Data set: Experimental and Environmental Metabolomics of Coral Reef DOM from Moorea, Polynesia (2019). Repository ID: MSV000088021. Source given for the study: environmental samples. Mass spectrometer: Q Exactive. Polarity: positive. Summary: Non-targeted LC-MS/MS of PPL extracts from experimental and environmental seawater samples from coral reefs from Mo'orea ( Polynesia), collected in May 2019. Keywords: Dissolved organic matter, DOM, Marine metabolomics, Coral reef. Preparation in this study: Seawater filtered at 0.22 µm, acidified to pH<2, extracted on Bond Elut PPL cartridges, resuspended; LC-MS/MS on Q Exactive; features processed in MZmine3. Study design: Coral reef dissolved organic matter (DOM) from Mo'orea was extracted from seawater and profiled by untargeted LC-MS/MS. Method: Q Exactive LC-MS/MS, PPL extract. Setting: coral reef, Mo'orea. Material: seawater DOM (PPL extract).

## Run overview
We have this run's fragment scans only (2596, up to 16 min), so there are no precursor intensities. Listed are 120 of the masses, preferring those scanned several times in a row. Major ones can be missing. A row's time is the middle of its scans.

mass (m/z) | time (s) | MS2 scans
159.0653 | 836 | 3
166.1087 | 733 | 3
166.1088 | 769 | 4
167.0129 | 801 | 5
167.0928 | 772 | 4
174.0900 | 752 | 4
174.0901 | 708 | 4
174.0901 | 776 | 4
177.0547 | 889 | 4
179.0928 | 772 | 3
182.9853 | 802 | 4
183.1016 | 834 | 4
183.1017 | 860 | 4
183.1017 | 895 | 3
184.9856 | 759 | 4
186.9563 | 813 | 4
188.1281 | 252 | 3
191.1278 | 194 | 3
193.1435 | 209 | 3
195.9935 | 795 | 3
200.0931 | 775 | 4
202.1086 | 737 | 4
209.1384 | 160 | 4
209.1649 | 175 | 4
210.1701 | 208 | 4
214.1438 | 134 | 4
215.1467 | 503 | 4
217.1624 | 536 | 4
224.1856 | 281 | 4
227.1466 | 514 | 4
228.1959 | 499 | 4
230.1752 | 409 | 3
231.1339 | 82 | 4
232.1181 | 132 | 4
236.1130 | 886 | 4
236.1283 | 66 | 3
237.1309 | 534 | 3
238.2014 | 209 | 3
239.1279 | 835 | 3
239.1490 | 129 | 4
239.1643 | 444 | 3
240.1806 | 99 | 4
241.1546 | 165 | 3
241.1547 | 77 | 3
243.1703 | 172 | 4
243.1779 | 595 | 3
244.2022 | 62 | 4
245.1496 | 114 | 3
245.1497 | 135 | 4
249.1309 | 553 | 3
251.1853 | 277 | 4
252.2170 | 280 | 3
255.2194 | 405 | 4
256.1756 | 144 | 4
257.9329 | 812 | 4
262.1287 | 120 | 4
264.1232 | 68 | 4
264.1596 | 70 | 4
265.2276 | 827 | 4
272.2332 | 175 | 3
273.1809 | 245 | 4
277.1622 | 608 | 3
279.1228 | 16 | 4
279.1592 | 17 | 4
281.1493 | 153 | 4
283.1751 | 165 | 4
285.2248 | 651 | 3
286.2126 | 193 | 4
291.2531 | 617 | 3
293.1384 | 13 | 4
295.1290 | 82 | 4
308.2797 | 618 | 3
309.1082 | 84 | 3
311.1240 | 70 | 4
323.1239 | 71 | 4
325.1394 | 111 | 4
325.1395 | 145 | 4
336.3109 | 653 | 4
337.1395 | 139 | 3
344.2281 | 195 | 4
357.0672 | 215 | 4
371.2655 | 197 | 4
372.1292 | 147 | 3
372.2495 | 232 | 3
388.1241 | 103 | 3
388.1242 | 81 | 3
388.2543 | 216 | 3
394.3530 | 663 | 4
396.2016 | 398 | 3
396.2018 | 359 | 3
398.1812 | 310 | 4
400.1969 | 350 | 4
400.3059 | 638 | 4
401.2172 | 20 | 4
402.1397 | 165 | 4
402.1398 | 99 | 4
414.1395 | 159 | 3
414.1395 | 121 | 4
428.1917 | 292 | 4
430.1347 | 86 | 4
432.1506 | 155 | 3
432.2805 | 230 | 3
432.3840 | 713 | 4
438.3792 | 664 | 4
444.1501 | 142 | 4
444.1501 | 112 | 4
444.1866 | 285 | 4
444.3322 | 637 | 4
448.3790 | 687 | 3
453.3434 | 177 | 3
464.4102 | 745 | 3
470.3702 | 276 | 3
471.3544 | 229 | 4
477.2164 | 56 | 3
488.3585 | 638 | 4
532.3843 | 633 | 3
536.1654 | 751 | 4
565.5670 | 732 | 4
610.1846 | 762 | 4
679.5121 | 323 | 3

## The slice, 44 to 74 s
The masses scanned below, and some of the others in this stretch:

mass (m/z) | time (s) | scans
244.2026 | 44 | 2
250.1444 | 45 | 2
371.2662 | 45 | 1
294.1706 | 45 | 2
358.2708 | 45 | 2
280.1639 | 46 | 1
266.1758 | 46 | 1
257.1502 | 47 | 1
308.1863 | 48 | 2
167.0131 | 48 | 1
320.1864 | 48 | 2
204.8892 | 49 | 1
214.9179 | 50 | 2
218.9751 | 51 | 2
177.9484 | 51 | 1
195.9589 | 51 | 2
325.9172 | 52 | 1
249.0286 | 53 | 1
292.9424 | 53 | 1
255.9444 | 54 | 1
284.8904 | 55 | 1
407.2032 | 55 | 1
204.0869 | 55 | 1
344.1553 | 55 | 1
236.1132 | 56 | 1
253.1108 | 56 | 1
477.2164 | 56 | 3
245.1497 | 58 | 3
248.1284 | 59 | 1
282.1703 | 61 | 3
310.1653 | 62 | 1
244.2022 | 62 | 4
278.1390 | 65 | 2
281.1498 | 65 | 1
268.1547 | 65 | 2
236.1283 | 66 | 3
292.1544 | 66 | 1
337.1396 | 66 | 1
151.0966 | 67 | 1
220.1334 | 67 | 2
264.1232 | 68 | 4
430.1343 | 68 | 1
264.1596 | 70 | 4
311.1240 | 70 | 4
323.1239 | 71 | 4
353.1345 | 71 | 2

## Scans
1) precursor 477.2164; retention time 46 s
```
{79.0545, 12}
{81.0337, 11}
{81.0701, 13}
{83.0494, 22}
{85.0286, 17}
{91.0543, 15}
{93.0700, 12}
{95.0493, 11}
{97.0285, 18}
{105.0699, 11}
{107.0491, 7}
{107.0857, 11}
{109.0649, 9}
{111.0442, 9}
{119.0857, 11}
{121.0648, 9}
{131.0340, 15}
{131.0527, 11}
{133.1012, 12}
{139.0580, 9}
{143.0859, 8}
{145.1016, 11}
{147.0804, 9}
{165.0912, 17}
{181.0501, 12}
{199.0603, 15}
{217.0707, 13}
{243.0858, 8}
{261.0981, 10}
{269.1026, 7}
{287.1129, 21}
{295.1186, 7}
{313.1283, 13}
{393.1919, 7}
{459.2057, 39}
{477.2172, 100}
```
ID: Mass differences fit H2O to 459.2057. Tentative formulas, best first: C22H39O7P2+, score 0.78. Top candidate: [M+H]+ of C22H38O7P2. Assuming C22H39O7P2+: assigned ions: 459.2057 C22H37O6P2+, 181.0501 C9H9O4+, 165.0912 C10H13O2+, 147.0804 C10H11O+, 145.1016 C11H13+, 143.0859 C11H11+, 133.1012 C10H13+, 131.0340 C5H7O4+, 121.0648 C8H9O+, 119.0857 C9H11+, 111.0442 C6H7O2+, 109.0649 C7H9O+, 107.0857 C8H11+, 107.0491 C7H7O+, 105.0699 C8H9+, 97.0285 C5H5O2+, 95.0493 C6H7O+, 93.0700 C7H9+, 91.0543 C7H7+, 85.0286 C4H5O2+, 83.0494 C5H7O+, 81.0701 C6H9+, 81.0337 C5H5O+, 79.0545 C6H7+. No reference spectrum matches.

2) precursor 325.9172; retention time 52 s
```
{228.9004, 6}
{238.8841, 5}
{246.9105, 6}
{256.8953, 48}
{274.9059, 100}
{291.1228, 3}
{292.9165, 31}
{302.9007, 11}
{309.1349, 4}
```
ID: Likely inorganic or metal-containing ion. Confidence 0.80.

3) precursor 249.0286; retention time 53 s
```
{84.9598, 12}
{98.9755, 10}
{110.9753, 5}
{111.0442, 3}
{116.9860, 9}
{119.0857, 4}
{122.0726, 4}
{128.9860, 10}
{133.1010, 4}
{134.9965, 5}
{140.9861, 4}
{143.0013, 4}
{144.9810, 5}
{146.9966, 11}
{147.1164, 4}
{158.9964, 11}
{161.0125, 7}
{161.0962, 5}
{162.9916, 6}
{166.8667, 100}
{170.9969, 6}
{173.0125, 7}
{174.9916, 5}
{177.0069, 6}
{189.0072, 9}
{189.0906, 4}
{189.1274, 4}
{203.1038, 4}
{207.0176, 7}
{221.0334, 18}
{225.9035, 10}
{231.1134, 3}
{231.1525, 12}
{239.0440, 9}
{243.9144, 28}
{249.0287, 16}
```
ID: Probably not a sample metabolite as such: calcium adduct ion, CaC7H13O7+. Confidence 0.73.

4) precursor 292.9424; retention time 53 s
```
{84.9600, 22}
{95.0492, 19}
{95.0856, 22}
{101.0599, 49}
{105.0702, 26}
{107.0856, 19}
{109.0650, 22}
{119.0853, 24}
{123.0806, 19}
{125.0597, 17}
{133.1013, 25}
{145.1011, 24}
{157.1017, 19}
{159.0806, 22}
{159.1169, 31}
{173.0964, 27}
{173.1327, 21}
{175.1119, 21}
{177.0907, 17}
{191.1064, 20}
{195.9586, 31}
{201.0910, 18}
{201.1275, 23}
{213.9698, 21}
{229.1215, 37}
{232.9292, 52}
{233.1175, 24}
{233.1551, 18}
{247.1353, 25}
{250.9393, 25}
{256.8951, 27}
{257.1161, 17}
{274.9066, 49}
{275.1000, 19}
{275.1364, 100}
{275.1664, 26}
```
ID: Formula: undetermined. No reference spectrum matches.

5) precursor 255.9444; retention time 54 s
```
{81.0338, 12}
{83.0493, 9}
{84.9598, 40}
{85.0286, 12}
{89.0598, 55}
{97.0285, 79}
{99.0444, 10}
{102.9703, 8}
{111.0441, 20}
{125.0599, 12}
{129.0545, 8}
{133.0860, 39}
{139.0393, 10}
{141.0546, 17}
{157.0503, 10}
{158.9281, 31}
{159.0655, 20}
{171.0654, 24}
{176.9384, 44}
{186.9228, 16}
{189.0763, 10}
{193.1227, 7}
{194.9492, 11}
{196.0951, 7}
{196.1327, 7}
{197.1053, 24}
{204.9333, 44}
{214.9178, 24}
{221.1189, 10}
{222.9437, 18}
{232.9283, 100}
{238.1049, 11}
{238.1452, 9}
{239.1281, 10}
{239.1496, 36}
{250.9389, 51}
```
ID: Likely inorganic or metal-containing ion. Confidence 0.80.

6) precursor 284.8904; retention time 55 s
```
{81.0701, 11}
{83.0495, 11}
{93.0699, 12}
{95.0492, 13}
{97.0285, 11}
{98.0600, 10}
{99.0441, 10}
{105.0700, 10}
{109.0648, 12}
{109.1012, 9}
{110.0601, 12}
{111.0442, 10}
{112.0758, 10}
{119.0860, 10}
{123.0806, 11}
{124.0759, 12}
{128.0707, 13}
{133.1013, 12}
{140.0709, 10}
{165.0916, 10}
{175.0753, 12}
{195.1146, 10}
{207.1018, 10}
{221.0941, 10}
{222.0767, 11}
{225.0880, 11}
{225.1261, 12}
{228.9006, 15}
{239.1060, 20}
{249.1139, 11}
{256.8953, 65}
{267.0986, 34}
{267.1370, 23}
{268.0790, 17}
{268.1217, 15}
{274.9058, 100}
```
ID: Mass differences fit CO to 256.8953. Small ions: 83.0495 C5H7O+, 81.0701 C6H9+. Formula: undetermined. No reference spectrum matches.

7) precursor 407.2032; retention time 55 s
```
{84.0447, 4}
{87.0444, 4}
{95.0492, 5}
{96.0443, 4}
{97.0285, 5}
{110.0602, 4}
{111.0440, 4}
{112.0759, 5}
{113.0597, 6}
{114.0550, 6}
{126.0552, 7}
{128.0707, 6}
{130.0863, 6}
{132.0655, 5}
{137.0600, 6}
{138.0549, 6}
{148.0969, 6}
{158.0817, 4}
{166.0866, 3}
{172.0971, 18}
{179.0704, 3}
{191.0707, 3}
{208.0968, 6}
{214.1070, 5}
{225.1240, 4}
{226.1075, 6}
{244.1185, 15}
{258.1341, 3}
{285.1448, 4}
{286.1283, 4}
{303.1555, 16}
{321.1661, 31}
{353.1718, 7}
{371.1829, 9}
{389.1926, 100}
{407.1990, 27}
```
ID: Mass differences fit H2O to 389.1926. Tentative formulas, best first: C17H31N2O9+, score 0.70. Top candidate: [M+H]+ of C17H30N2O9. Assuming C17H31N2O9+: peaks explained: 389.1926 C17H29N2O8+, 353.1718 C17H25N2O6+, 321.1661 C13H25N2O7+, 303.1555 C13H23N2O6+, 286.1283 C13H20NO6+, 244.1185 C11H18NO5+, 226.1075 C11H16NO4+, 214.1070 C10H16NO4+, 208.0968 C11H14NO3+, 172.0971 C8H14NO3+, 158.0817 C7H12NO3+, 148.0969 C6H14NO3+, 138.0549 C7H8NO2+, 137.0600 C8H9O2+, 132.0655 C5H10NO3+, 130.0863 C6H12NO2+, 128.0707 C6H10NO2+, 126.0552 C6H8NO2+, 114.0550 C5H8NO2+, 113.0597 C6H9O2+, 112.0759 C6H10NO+, 111.0440 C6H7O2+, 110.0602 C6H8NO+, 97.0285 C5H5O2+, 96.0443 C5H6NO+, 95.0492 C6H7O+, 87.0444 C4H7O2+. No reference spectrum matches.

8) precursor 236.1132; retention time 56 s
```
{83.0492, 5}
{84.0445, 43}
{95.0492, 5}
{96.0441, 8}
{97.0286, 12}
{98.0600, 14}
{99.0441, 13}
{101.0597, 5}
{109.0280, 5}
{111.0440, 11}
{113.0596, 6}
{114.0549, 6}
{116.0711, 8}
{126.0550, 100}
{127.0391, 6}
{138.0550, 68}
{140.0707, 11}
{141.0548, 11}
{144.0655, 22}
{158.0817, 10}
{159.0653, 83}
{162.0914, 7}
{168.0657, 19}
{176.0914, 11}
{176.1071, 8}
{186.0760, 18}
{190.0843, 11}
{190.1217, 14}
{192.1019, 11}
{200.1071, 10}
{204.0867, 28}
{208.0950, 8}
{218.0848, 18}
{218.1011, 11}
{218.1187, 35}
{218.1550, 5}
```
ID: Ion C9H18NO6+, likely [M+H]+ of C9H17NO6; structure open. Confidence 0.87.
Fragment ions:
83.0492 = C5H7O+
84.0445 = C4H6NO+
95.0492 = C6H7O+
96.0441 = C5H6NO+
97.0286 = C5H5O2+
98.0600 = C5H8NO+
99.0441 = C5H7O2+
101.0597 = C5H9O2+
109.0280 = C6H5O2+
111.0440 = C6H7O2+
113.0596 = C6H9O2+
114.0549 = C5H8NO2+
116.0711 = C5H10NO2+
126.0550 = C6H8NO2+
127.0391 = C6H7O3+
138.0550 = C7H8NO2+
140.0707 = C7H10NO2+
141.0548 = C7H9O3+
144.0655 = C6H10NO3+ loss of C3H8O3
158.0817 = C7H12NO3+ loss of C2H6O3
159.0653 = C7H11O4+ loss of C2H7NO2
168.0657 = C8H10NO3+
176.0914 = C7H14NO4+ loss of C2H4O2
186.0760 = C8H12NO4+
204.0867 = C8H14NO5+ loss of CH4O

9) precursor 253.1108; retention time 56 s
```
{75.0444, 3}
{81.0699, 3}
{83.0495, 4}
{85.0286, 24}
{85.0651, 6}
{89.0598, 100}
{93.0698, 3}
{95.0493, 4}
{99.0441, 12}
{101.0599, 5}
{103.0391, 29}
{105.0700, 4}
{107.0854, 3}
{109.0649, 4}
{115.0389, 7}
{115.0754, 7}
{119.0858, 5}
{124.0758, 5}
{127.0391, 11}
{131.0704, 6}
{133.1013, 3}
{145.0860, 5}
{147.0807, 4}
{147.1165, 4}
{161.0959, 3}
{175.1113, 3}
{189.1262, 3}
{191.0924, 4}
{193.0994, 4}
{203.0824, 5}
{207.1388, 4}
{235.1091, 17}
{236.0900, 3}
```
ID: Small ions: 145.0860 C7H13O3+, 131.0704 C6H11O3+, 115.0754 C6H11O2+, 103.0391 C4H7O3+, 101.0599 C5H9O2+, 89.0598 C4H9O2+, 85.0651 C5H9O+. Often a marker: 89.0598 (polyethylene glycol unit); isomers are possible. Formula: undetermined. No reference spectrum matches.

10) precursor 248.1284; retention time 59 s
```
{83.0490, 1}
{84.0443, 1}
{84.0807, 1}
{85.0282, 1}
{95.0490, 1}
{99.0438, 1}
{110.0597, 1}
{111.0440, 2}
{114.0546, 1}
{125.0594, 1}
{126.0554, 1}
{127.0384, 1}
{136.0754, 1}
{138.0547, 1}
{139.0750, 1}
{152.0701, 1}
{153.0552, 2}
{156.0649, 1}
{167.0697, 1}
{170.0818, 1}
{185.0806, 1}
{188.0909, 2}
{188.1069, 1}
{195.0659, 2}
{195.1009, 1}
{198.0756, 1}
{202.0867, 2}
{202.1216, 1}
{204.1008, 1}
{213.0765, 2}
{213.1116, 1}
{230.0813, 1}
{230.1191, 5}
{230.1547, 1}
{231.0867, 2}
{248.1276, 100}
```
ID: Tentative composition C14H18NO3+. Confidence 0.87.
Fragment ions:
83.0490 = C5H7O+
84.0443 = C4H6NO+
84.0807 = C5H10N+
85.0282 = C4H5O2+
95.0490 = C6H7O+
99.0438 = C5H7O2+
110.0597 = C6H8NO+
111.0440 = C6H7O2+
114.0546 = C5H8NO2+
125.0594 = C7H9O2+
126.0554 = C6H8NO2+
127.0384 = C6H7O3+
136.0754 = C8H10NO+
138.0547 = C7H8NO2+
139.0750 = C8H11O2+
152.0701 = C8H10NO2+ loss of C6H8O
153.0552 = C8H9O3+ loss of C6H9N
156.0649 = C7H10NO3+ loss of C7H8
167.0697 = C9H11O3+ loss of C5H7N
170.0818 = C8H12NO3+ loss of C6H6
188.1069 = C12H14NO+ loss of C2H4O2
195.1009 = C11H15O3+ loss of C3H3N
202.0867 = C12H12NO2+ loss of C2H6O
248.1276 = C14H18NO3+ precursor

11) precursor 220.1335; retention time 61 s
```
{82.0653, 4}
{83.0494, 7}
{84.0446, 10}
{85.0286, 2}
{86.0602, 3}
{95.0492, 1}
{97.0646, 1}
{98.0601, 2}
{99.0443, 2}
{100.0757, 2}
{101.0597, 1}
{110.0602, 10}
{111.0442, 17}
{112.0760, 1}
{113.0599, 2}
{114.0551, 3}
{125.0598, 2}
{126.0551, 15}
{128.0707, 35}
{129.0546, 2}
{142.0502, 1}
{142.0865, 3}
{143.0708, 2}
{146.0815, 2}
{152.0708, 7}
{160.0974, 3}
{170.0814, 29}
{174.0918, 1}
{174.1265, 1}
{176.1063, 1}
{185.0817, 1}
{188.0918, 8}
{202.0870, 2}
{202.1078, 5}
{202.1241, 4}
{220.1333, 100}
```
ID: Ion C13H18NO2+, likely [M+H]+ of C13H17NO2; structure open. Confidence 0.80.
Fragment ions:
82.0653 = C5H8N+
83.0494 = C5H7O+
84.0446 = C4H6NO+
85.0286 = C4H5O2+
86.0602 = C4H8NO+
98.0601 = C5H8NO+
99.0443 = C5H7O2+
100.0757 = C5H10NO+
110.0602 = C6H8NO+
111.0442 = C6H7O2+
113.0599 = C6H9O2+
114.0551 = C5H8NO2+
125.0598 = C7H9O2+ loss of C6H9N
126.0551 = C6H8NO2+ loss of C7H10
128.0707 = C6H10NO2+ loss of C7H8
142.0865 = C7H12NO2+ loss of C6H6
152.0708 = C8H10NO2+ loss of C5H8
220.1333 = C13H18NO2+ precursor

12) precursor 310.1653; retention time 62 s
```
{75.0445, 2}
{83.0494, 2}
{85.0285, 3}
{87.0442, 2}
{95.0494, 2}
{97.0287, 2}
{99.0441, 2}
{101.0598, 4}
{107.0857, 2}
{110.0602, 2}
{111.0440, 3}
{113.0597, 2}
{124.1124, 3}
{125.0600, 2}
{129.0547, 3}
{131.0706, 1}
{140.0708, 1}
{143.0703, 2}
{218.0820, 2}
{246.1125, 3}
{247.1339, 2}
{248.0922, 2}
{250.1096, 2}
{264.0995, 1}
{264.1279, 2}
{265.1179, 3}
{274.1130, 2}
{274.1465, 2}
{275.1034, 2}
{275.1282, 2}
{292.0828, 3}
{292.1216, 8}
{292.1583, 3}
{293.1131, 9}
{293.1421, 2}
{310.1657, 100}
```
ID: Ion formula C16H24NO5+; adduct and structure open. Another ion of the same compound would help confirm this. Confidence 0.93.
Fragment ions:
75.0445 = C3H7O2+
83.0494 = C5H7O+
85.0285 = C4H5O2+
87.0442 = C4H7O2+
95.0494 = C6H7O+
97.0287 = C5H5O2+
99.0441 = C5H7O2+
101.0598 = C5H9O2+
107.0857 = C8H11+
110.0602 = C6H8NO+
111.0440 = C6H7O2+
113.0597 = C6H9O2+
124.1124 = C8H14N+
125.0600 = C7H9O2+
129.0547 = C6H9O3+
131.0706 = C6H11O3+
140.0708 = C7H10NO2+
143.0703 = C7H11O3+
246.1125 = C14H16NO3+
247.1339 = C15H19O3+ loss of CH5NO2
248.0922 = C13H14NO4+
264.0995 = C14H16O5+•
275.1282 = C16H19O4+ loss of H2O + NH3
310.1657 = C16H24NO5+ precursor

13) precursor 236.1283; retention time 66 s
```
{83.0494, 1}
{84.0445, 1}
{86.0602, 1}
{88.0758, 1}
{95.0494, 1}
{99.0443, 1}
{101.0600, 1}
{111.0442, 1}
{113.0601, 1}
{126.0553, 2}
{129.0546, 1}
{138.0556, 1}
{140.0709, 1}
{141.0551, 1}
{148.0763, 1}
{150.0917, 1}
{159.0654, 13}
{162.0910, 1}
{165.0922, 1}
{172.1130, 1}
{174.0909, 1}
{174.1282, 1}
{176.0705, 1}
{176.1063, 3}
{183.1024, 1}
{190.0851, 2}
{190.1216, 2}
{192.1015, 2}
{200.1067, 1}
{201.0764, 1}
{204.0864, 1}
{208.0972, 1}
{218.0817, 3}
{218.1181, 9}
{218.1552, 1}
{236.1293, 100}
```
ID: Ion C13H18NO3+, likely [M+H]+ of C13H17NO3; structure open.

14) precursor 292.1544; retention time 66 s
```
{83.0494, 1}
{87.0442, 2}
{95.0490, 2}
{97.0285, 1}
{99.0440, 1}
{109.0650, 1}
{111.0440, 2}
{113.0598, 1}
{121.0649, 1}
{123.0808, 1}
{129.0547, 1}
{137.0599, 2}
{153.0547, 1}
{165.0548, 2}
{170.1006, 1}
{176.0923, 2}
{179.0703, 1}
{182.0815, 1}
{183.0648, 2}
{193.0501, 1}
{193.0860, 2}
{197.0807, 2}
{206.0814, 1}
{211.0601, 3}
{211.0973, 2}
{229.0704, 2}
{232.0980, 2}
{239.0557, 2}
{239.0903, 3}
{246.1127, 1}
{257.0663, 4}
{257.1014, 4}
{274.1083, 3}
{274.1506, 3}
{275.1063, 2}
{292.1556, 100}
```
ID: Ion formula C16H22NO4+; adduct and structure open. Confidence 0.97.
Fragment ions:
83.0494 = C5H7O+
87.0442 = C4H7O2+
95.0490 = C6H7O+
97.0285 = C5H5O2+
99.0440 = C5H7O2+
109.0650 = C7H9O+
111.0440 = C6H7O2+
113.0598 = C6H9O2+
121.0649 = C8H9O+
123.0808 = C8H11O+
129.0547 = C6H9O3+
137.0599 = C8H9O2+
153.0547 = C8H9O3+
165.0548 = C9H9O3+
176.0923 = C7H14NO4+
179.0703 = C10H11O3+
182.0815 = C9H12NO3+
183.0648 = C9H11O4+
193.0501 = C10H9O4+ loss of C6H13N
193.0860 = C11H13O3+ loss of C5H9NO
197.0807 = C10H13O4+ loss of C6H9N
206.0814 = C11H12NO3+ loss of C5H10O
211.0973 = C11H15O4+ loss of C5H7N
246.1127 = C14H16NO3+ loss of C2H6O
292.1556 = C16H22NO4+ precursor

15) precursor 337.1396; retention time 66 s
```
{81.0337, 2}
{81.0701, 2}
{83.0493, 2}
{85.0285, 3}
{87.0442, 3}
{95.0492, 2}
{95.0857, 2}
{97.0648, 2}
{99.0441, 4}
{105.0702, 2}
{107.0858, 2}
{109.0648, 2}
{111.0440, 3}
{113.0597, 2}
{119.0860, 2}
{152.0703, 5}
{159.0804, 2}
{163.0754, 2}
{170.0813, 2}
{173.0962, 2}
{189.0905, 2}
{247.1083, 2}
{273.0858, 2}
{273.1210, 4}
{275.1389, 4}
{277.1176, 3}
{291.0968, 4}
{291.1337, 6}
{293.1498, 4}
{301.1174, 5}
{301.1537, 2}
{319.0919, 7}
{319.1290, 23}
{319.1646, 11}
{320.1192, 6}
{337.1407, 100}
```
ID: Tentative composition C16H21N2O6+. This scan alone may not settle the call. Confidence 0.71.
Fragment ions:
81.0337 = C5H5O+
81.0701 = C6H9+
83.0493 = C5H7O+
85.0285 = C4H5O2+
87.0442 = C4H7O2+
95.0492 = C6H7O+
95.0857 = C7H11+
97.0648 = C6H9O+
99.0441 = C5H7O2+
105.0702 = C8H9+
107.0858 = C8H11+
109.0648 = C7H9O+
111.0440 = C6H7O2+
113.0597 = C6H9O2+
119.0860 = C9H11+
152.0703 = C8H10NO2+
159.0804 = C11H11O+
163.0754 = C10H11O2+
170.0813 = C8H12NO3+
173.0962 = C12H13O+
189.0905 = C12H13O2+
247.1083 = C13H15N2O3+ loss of C3H6O3
273.1210 = C12H19NO6+•
275.1389 = C15H19N2O3+ loss of CH2O3
277.1176 = C14H17N2O4+ loss of C2H4O2
291.0968 = C14H15N2O5+ loss of C2H6O
291.1337 = C15H19N2O4+ loss of CH2O2
293.1498 = C15H21N2O4+ loss of CO2
319.1290 = C16H19N2O5+ loss of H2O
337.1407 = C16H21N2O6+ precursor

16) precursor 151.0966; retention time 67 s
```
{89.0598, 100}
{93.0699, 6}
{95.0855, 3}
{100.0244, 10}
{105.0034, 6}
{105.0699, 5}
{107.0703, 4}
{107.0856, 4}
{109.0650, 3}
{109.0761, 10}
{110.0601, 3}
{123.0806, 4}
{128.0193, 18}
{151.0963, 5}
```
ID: [M+H]+ of C6H14O4, probably Triethylene glycol, OCCOCCOCCO. Confidence 0.80. Likely class: Organooxygen compounds.
Possible structures for C6H14O4 [M+H]+ (probability):
Triethylene glycol, OCCOCCOCCO: 80%
something else: 20%
Fragment ions:
89.0598 = C4H9O2+ (*CCOCCO)
151.0963 = C6H15O4+ precursor

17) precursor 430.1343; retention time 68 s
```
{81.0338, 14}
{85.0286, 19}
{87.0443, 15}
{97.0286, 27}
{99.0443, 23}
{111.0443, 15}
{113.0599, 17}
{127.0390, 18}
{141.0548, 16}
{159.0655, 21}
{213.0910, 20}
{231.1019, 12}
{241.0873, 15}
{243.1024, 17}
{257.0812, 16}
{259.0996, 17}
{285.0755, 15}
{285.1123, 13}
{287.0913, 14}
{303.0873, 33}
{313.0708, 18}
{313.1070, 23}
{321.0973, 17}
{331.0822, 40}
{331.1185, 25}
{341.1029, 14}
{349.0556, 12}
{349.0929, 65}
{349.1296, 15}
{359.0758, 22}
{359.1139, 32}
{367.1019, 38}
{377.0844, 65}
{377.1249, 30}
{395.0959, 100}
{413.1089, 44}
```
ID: Ion C18H24NO11+, likely [M+NH4]+ of C18H20O11; structure open. Confidence 0.96.
Fragment ions:
81.0338 = C5H5O+
85.0286 = C4H5O2+
87.0443 = C4H7O2+
97.0286 = C5H5O2+
99.0443 = C5H7O2+
111.0443 = C6H7O2+
113.0599 = C6H9O2+
127.0390 = C6H7O3+
141.0548 = C7H9O3+
159.0655 = C7H11O4+
213.0910 = C14H13O2+
231.1019 = C14H15O3+
243.1024 = C15H15O3+
257.0812 = C15H13O4+
285.0755 = C16H13O5+
285.1123 = C17H17O4+
287.0913 = C16H15O5+
303.0873 = C16H15O6+
313.0708 = C17H13O6+
321.0973 = C16H17O7+
331.0822 = C17H15O7+
349.0556 = C16H13O9+
349.0929 = C17H17O8+
359.0758 = C18H15O8+
367.1019 = C17H19O9+ loss of CH5NO2
413.1089 = C18H21O11+ loss of NH3

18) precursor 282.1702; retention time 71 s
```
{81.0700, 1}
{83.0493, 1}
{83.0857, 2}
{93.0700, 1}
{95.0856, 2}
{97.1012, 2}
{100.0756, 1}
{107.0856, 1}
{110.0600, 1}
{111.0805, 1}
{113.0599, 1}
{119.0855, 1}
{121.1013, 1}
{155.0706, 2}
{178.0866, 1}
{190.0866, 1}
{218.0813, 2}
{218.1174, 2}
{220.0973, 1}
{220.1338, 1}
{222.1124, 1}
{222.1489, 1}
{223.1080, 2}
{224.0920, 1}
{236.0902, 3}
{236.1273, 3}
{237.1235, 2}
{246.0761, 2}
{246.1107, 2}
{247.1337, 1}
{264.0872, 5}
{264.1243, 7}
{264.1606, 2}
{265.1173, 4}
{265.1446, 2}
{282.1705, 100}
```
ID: Tentative composition C15H24NO4+. This scan alone may not settle the call. Confidence 0.89.
Fragment ions:
81.0700 = C6H9+
83.0493 = C5H7O+
83.0857 = C6H11+
93.0700 = C7H9+
95.0856 = C7H11+
97.1012 = C7H13+
100.0756 = C5H10NO+
107.0856 = C8H11+
110.0600 = C6H8NO+
111.0805 = C7H11O+
113.0599 = C6H9O2+
119.0855 = C9H11+
121.1013 = C9H13+
155.0706 = C8H11O3+
178.0866 = C10H12NO2+
218.1174 = C13H16NO2+
220.0973 = C12H14NO3+
220.1338 = C13H18NO2+ loss of C2H6O2
222.1124 = C12H16NO3+ loss of C3H8O
222.1489 = C13H20NO2+ loss of C2H4O2
224.0920 = C11H14NO4+ loss of C4H10
236.1273 = C13H18NO3+ loss of C2H6O
247.1337 = C15H19O3+ loss of H2O + NH3
265.1446 = C15H21O4+ loss of NH3
282.1705 = C15H24NO4+ precursor

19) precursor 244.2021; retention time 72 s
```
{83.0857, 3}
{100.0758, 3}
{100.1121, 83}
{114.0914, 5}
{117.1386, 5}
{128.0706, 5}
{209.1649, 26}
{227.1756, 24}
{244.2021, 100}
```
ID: Tentatively N'-(6-aminohexyl)hexanediamide, NCCCCCCNC(=O)CCCCC(N)=O (C12H25N3O2, [M+H]+). Confidence 0.52.
Possible structures for C12H25N3O2 [M+H]+ (probability):
N'-(6-aminohexyl)hexanediamide, NCCCCCCNC(=O)CCCCC(N)=O: 52%
something else: 48%
Fragment ions:
100.1121 = C6H14N+
114.0914 = C6H12NO+
117.1386 = C6H17N2+
128.0706 = C6H10NO2+
209.1649 = C12H21N2O+ loss of H2O + NH3
227.1756 = C12H23N2O2+ loss of NH3
244.2021 = C12H26N3O2+ precursor

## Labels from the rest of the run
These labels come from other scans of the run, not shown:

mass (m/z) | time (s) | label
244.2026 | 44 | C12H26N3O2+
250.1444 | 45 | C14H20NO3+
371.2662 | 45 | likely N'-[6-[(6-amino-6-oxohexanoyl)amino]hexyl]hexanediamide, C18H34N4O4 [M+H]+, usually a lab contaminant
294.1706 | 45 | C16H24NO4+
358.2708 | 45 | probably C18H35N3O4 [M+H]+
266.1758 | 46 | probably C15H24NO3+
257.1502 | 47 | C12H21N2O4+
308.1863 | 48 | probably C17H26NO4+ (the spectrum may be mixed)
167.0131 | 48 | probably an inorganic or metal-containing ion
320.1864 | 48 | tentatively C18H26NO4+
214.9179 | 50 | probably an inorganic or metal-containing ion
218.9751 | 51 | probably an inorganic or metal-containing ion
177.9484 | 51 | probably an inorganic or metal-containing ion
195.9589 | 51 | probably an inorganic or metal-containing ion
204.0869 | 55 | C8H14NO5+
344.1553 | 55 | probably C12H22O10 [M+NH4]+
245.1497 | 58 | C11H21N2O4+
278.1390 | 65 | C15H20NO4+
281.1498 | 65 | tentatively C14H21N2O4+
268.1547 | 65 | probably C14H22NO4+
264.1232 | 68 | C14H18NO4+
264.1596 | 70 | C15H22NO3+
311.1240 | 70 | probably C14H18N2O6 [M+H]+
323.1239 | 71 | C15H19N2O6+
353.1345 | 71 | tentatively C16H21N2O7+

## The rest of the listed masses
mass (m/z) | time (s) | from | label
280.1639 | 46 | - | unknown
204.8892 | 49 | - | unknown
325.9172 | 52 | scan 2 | probably an inorganic or metal-containing ion
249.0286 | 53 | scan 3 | probably a calcium adduct ion
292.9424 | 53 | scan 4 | unknown
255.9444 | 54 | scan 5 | probably an inorganic or metal-containing ion
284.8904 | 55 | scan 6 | unknown
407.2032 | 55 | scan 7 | unknown
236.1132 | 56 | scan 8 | probably C9H17NO6 [M+H]+
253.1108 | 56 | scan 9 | unknown
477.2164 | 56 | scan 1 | unknown
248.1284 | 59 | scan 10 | tentatively C14H18NO3+
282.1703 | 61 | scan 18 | tentatively C15H24NO4+
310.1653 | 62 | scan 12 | probably C16H24NO5+
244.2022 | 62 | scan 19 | tentatively N'-(6-aminohexyl)hexanediamide, C12H25N3O2 [M+H]+, usually a lab contaminant
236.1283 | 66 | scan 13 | probably C13H17NO3 [M+H]+
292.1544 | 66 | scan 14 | C16H22NO4+
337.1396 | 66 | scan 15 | tentatively C16H21N2O6+
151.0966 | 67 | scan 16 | likely Triethylene glycol, C6H14O4 [M+H]+, usually a lab contaminant
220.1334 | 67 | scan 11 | probably C13H17NO2 [M+H]+
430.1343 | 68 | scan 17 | probably C18H20O11 [M+NH4]+